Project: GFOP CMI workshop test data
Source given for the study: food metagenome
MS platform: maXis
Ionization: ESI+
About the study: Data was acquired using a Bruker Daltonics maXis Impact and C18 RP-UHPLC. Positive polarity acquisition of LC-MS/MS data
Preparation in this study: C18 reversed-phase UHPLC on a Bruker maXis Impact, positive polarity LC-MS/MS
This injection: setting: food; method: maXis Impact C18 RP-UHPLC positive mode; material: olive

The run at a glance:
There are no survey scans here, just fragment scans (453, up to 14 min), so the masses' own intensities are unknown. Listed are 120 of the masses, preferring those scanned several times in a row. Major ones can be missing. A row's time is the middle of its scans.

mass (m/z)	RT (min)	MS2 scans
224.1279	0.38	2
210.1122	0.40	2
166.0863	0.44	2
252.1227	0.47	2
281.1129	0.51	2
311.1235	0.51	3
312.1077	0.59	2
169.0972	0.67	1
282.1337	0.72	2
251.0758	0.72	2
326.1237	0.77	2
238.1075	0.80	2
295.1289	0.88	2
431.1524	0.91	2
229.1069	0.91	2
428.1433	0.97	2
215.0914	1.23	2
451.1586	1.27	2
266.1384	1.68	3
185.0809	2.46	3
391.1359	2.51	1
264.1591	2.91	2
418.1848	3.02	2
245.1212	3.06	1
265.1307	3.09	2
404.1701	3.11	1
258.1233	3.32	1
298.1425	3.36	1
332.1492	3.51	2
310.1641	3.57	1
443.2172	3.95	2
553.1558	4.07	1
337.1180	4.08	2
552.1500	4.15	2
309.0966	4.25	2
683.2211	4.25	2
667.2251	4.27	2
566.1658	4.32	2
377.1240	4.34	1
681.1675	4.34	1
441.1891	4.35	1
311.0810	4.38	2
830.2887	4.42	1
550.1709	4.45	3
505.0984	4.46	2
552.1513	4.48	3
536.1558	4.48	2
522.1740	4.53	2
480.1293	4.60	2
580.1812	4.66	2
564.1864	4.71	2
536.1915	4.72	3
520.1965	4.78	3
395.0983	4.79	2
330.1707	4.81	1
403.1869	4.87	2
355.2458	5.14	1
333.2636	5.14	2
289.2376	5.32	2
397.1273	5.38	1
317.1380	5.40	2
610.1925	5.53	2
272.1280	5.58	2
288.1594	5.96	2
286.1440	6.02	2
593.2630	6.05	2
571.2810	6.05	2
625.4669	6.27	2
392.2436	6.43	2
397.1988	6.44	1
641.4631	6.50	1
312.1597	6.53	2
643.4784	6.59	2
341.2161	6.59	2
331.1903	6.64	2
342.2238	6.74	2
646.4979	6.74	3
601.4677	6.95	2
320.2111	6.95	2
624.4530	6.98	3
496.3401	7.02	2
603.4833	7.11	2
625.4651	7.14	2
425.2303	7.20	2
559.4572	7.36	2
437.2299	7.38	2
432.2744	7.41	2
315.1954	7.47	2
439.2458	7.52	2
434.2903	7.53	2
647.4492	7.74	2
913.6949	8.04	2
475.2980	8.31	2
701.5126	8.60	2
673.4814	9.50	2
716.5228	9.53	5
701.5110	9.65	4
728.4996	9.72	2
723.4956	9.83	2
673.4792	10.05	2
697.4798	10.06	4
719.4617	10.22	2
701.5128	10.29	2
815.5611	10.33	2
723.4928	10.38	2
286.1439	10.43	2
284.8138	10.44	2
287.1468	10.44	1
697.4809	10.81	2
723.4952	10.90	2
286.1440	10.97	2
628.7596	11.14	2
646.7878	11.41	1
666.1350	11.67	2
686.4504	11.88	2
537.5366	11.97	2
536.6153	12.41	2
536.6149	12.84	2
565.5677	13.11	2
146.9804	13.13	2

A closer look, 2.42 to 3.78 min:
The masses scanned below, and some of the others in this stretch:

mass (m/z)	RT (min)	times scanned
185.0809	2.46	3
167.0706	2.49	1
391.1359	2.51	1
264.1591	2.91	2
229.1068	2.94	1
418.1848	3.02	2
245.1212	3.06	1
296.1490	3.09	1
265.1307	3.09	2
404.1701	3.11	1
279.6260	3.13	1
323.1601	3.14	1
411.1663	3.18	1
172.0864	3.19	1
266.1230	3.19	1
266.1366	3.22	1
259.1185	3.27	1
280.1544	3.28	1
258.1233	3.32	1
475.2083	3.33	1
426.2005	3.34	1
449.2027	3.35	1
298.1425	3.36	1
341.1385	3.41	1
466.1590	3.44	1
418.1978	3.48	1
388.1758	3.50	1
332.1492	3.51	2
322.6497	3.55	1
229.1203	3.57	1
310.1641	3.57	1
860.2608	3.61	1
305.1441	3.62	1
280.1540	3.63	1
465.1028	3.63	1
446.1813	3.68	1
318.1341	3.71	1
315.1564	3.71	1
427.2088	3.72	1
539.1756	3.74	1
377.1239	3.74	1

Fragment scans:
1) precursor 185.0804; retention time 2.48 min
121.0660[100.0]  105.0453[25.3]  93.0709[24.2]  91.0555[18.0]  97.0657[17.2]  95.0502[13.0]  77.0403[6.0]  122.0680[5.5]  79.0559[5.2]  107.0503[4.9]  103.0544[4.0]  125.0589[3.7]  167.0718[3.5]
Tentative composition C9H13O4+. This spectrum alone may not be enough to confirm it.

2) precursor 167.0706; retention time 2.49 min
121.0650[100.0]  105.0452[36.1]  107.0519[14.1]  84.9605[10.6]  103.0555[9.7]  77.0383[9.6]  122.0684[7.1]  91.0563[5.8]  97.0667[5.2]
Losses from the precursor: CH2O2 to 121.0650. By mass alone: 121.0650 C8H9O+, 105.0452 C6H5N2+, 77.0383 C6H5+.

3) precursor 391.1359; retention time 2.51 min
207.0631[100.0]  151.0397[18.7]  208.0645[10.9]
Tentative composition C18H24NaO8+. (p = 0.74).
Peak formulas, by exact mass: 207.0631: C9H12NaO4+ | 151.0397: C8H7O3+

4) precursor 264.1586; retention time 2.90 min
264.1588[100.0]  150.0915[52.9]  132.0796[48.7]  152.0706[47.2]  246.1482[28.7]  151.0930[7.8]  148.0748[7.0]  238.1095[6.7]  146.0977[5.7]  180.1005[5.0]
Tentative composition C15H22NO3+. (p = 0.68).
Peak formulas, by exact mass: 264.1588: C15H22NO3+ precursor | 246.1482: C15H20NO2+ loss of H2O | 152.0706: C8H10NO2+ | 150.0915: C9H12NO+ | 148.0748: C9H10NO+

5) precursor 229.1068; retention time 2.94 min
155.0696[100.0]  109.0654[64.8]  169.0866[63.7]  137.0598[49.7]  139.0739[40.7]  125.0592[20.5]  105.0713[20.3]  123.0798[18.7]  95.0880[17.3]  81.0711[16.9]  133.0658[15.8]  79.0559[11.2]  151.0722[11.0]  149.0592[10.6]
C11H17O5+; most likely C11H16O5 as [M+H]+. No structure assigned. (p = 0.95).
Peak formulas, by exact mass: 169.0866: C9H13O3+ loss of C2H4O2 | 155.0696: C8H11O3+ loss of C3H6O2 | 149.0592: C9H9O2+ | 133.0658: C9H9O+ | 125.0592: C7H9O2+ | 123.0798: C8H11O+ | 109.0654: C7H9O+

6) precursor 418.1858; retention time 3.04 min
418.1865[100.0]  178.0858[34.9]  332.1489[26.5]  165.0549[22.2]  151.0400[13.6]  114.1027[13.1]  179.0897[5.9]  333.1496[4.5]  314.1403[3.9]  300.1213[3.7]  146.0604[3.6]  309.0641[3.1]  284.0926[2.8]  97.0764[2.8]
By mass alone: 114.1027 C5H12N3+, 97.0764 C5H9N2+.

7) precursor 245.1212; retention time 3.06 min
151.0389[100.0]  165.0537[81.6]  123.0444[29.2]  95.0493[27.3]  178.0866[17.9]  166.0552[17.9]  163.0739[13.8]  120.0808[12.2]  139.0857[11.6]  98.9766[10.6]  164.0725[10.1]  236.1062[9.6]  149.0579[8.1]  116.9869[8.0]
By mass alone: 95.0493 C6H7O+.

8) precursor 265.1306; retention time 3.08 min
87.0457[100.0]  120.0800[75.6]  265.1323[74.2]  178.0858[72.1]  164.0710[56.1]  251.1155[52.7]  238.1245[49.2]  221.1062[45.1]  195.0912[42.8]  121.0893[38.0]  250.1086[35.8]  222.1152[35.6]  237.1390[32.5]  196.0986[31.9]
Unassigned.

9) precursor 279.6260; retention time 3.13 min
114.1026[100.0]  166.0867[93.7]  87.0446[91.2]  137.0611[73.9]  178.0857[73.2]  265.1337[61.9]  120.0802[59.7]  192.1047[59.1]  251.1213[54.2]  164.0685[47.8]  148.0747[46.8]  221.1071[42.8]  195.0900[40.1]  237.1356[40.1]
Unassigned.

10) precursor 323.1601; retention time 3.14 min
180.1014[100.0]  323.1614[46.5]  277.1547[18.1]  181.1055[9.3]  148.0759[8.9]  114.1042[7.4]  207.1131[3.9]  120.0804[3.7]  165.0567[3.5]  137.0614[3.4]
C16H23N2O5+; most likely C16H22N2O5 as [M+H]+. No structure assigned. (p = 0.98). Class: Carboxylic acids and derivatives.
Peak formulas, by exact mass: 323.1614: C16H23N2O5+ precursor | 277.1547: C15H21N2O3+ loss of CH2O2 | 180.1014: C10H14NO2+ | 148.0759: C9H10NO+

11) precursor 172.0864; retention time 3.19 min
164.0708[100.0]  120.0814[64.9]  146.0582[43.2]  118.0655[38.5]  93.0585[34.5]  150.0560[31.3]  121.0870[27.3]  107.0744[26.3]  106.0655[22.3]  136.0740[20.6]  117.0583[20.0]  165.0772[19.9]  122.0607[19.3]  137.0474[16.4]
By mass alone: 118.0655 C8H8N+, 106.0655 C7H8N+.

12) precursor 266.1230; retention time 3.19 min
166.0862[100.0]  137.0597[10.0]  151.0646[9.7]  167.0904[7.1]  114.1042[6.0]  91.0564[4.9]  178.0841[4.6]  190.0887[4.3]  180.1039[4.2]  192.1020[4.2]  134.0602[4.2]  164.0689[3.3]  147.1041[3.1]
Ranked ion formulas (unconfirmed): C10H20NO7+ 0.28.

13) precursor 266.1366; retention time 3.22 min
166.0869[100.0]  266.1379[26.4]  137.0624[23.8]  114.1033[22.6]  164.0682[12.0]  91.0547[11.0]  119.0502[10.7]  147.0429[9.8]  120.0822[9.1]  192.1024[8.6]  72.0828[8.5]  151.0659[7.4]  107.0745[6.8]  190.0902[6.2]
Not annotated.

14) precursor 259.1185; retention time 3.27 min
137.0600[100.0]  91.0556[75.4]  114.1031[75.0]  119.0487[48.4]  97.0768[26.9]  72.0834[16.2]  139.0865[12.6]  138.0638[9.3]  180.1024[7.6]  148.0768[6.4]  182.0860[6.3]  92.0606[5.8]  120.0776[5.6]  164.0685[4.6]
By mass alone: 139.0865 C7H11N2O+, 114.1031 C5H12N3+.

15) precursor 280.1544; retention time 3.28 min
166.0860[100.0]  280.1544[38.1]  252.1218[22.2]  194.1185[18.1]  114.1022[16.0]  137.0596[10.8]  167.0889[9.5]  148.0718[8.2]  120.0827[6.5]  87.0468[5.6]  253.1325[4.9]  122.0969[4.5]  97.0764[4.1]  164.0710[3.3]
By mass alone: 114.1022 C5H12N3+. Ranked ion formulas (unconfirmed): C15H22NO4+ 0.37.

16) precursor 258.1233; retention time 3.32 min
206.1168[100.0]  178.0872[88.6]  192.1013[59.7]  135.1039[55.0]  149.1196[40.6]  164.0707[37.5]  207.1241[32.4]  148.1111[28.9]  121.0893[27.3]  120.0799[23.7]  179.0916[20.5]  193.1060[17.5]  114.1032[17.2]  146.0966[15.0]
By mass alone: 146.0966 C10H12N+.

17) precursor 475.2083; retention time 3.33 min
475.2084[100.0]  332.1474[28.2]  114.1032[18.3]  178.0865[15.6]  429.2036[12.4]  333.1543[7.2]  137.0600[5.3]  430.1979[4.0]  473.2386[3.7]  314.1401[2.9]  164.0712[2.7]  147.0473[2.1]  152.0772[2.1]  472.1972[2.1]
Losses from the precursor: CH2O2 to 429.2036.

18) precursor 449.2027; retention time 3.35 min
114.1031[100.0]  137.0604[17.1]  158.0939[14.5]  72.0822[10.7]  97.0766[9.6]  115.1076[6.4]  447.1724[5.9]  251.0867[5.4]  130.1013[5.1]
By mass alone: 114.1031 C5H12N3+, 97.0766 C5H9N2+.

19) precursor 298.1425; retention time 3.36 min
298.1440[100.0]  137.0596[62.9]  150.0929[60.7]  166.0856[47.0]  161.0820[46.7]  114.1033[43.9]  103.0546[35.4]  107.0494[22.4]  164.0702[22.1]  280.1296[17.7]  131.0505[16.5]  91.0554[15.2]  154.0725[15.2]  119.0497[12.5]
By mass alone: 161.0820 C8H9N4+, 107.0494 C7H7O+, 103.0546 C8H7+.

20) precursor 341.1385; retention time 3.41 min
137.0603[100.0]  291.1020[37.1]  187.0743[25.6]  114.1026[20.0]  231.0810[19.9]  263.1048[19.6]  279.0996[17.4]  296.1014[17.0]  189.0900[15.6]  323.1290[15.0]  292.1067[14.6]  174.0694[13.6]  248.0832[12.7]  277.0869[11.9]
Losses from the precursor: H2O to 323.1290. By mass alone: 114.1026 C5H12N3+.

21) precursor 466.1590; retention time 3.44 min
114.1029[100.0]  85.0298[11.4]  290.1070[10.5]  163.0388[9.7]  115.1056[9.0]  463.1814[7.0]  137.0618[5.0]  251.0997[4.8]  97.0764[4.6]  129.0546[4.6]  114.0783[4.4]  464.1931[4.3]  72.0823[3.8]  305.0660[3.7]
By mass alone: 114.1029 C5H12N3+. Ranked ion formulas (unconfirmed): C22H25N3NaO7+ 0.10.

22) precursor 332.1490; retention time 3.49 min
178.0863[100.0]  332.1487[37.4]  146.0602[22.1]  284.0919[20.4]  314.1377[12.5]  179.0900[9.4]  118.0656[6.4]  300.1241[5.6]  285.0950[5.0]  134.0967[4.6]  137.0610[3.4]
Composition C18H22NO5+; not identified further. (p = 0.99).
Peak formulas, by exact mass: 332.1487: C18H22NO5+ precursor | 300.1241: C17H18NO4+ loss of CH4O | 284.0919: C16H14NO4+ | 178.0863: C10H12NO2+ | 146.0602: C9H8NO+ | 134.0967: C9H12N+ | 118.0656: C8H8N+

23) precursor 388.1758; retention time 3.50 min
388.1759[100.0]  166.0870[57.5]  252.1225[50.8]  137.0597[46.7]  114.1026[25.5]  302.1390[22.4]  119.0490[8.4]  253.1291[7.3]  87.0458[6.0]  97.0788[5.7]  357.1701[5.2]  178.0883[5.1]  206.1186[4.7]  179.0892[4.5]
Tentative composition C21H26NO6+. (p = 0.51).
Peak formulas, by exact mass: 388.1759: C21H26NO6+ precursor | 302.1390: C17H20NO4+ loss of C4H6O2 | 252.1225: C13H18NO4+ | 206.1186: C12H16NO2+ | 166.0870: C9H12NO2+ | 119.0490: C8H7O+

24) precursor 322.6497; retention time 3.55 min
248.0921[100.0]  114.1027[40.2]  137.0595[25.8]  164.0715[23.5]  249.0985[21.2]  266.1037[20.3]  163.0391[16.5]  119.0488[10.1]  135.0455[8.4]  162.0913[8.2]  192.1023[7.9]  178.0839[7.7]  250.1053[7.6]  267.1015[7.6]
By mass alone: 119.0488 C8H7O+, 114.1027 C5H12N3+.

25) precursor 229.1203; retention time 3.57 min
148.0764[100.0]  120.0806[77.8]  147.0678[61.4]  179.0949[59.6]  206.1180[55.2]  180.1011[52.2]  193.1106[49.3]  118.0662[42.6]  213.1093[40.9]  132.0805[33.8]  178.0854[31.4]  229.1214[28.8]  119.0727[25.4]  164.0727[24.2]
By mass alone: 120.0806 C8H10N+.

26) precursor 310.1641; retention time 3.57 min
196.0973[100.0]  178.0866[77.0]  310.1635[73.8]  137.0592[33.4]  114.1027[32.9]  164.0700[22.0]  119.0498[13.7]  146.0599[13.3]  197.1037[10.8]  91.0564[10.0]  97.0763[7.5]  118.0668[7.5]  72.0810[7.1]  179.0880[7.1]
Tentative composition C16H24NO5+. (p = 0.88).
Peak formulas, by exact mass: 310.1635: C16H24NO5+ precursor | 196.0973: C10H14NO3+ | 178.0866: C10H12NO2+ | 164.0700: C9H10NO2+ | 146.0599: C9H8NO+ | 119.0498: C8H7O+ | 72.0810: C4H10N+

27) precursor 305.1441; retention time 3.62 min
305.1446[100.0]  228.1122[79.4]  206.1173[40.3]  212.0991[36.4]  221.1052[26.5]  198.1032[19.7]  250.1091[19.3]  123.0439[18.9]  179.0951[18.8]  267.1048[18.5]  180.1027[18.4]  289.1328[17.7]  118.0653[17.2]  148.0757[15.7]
By mass alone: 118.0653 C8H8N+.

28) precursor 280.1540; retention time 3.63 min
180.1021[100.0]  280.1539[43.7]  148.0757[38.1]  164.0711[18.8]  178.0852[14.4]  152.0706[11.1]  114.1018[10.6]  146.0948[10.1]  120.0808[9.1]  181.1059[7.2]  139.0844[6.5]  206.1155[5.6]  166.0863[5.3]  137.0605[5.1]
Composition C15H22NO4+; not identified further. (p = 0.99).
Peak formulas, by exact mass: 280.1539: C15H22NO4+ precursor | 180.1021: C10H14NO2+ | 166.0863: C9H12NO2+ | 164.0711: C9H10NO2+ | 152.0706: C8H10NO2+ | 148.0757: C9H10NO+ | 120.0808: C8H10N+

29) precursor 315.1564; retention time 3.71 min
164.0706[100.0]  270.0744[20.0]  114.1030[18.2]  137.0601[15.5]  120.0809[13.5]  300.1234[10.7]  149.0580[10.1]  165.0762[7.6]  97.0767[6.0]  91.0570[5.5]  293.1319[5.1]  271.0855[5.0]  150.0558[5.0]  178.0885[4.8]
By mass alone: 120.0809 C8H10N+, 114.1030 C5H12N3+.

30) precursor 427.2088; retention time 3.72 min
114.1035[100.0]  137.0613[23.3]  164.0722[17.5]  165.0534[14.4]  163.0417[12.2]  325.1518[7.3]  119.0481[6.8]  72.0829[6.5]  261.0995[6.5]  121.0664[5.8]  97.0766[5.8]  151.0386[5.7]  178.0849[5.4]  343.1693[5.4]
By mass alone: 151.0386 C8H7O3+, 97.0766 C5H9N2+.

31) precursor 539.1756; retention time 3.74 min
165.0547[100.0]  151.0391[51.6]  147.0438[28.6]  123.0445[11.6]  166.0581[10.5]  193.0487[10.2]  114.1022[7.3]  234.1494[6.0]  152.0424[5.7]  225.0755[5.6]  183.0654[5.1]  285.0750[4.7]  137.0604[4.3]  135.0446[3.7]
Composition C25H31O13+; not identified further. (p = 0.98).
Peak formulas, by exact mass: 285.0750: C16H13O5+ | 225.0755: C11H13O5+ | 193.0487: C10H9O4+ | 183.0654: C9H11O4+ | 165.0547: C9H9O3+ | 151.0391: C8H7O3+ | 147.0438: C9H7O2+ | 123.0445: C7H7O2+
Candidates, with the chance of each: CC=C1C2OC=C(C(=O)OC)C1CC(=O)OCC(c1ccc(O)c(O)c1)OCC1OC(O2)C(O)C(O)C1O as [M+H]+: 0.23 | CC=C1C(OC2OC(CO)C(O)C(O)C2O)OC=C(C(=O)OC)C1CC(=O)OCC(O)c1ccc(O)c(O)c1 as [M+H-H2O]+: 0.08 | CC=C1C(OC2OC(CO)C(O)C(O)C2O)OC=C(C(=O)OC)C1CC(=O)OC=Cc1ccc(O)c(O)c1 as [M+H]+ (in silico): 0.06 | something else: 0.63

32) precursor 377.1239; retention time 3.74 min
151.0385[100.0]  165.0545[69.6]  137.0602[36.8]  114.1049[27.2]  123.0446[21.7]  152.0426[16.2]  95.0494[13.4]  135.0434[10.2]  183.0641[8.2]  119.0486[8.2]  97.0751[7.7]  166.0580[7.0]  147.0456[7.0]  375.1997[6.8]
Tentative composition C19H21O8+. (p = 0.67).
Peak formulas, by exact mass: 165.0545: C9H9O3+ | 151.0385: C8H7O3+ | 135.0434: C8H7O2+ | 123.0446: C7H7O2+ | 119.0486: C8H7O+ | 95.0494: C6H7O+

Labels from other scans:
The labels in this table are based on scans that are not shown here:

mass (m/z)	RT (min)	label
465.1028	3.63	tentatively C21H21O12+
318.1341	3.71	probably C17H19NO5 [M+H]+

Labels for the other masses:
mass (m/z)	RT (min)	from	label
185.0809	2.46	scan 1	tentatively C9H13O4+
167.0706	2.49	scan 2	unknown
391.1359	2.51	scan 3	tentatively C18H24NaO8+
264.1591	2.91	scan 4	tentatively C15H22NO3+
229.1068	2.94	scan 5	probably C11H16O5 [M+H]+
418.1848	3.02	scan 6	unknown
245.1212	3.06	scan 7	unknown
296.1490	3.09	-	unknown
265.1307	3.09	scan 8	unknown
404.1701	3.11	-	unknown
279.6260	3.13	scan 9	unknown
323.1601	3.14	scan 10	probably C16H22N2O5 [M+H]+
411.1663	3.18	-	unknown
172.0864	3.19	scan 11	unknown
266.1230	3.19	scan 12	unknown
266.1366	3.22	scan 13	unknown
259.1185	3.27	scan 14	unknown
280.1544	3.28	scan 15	unknown
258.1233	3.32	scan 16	unknown
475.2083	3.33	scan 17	unknown
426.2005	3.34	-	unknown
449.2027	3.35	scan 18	unknown
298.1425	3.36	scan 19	unknown
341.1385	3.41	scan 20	unknown
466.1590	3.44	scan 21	unknown
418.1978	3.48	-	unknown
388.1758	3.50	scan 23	tentatively C21H26NO6+
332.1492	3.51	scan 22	C18H22NO5+
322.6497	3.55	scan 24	unknown
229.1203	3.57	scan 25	unknown
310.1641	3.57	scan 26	tentatively C16H24NO5+
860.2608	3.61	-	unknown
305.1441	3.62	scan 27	unknown
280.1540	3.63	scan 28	C15H22NO4+
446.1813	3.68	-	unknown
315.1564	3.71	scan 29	unknown
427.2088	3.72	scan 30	unknown
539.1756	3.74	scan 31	C25H31O13+
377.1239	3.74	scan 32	tentatively C19H21O8+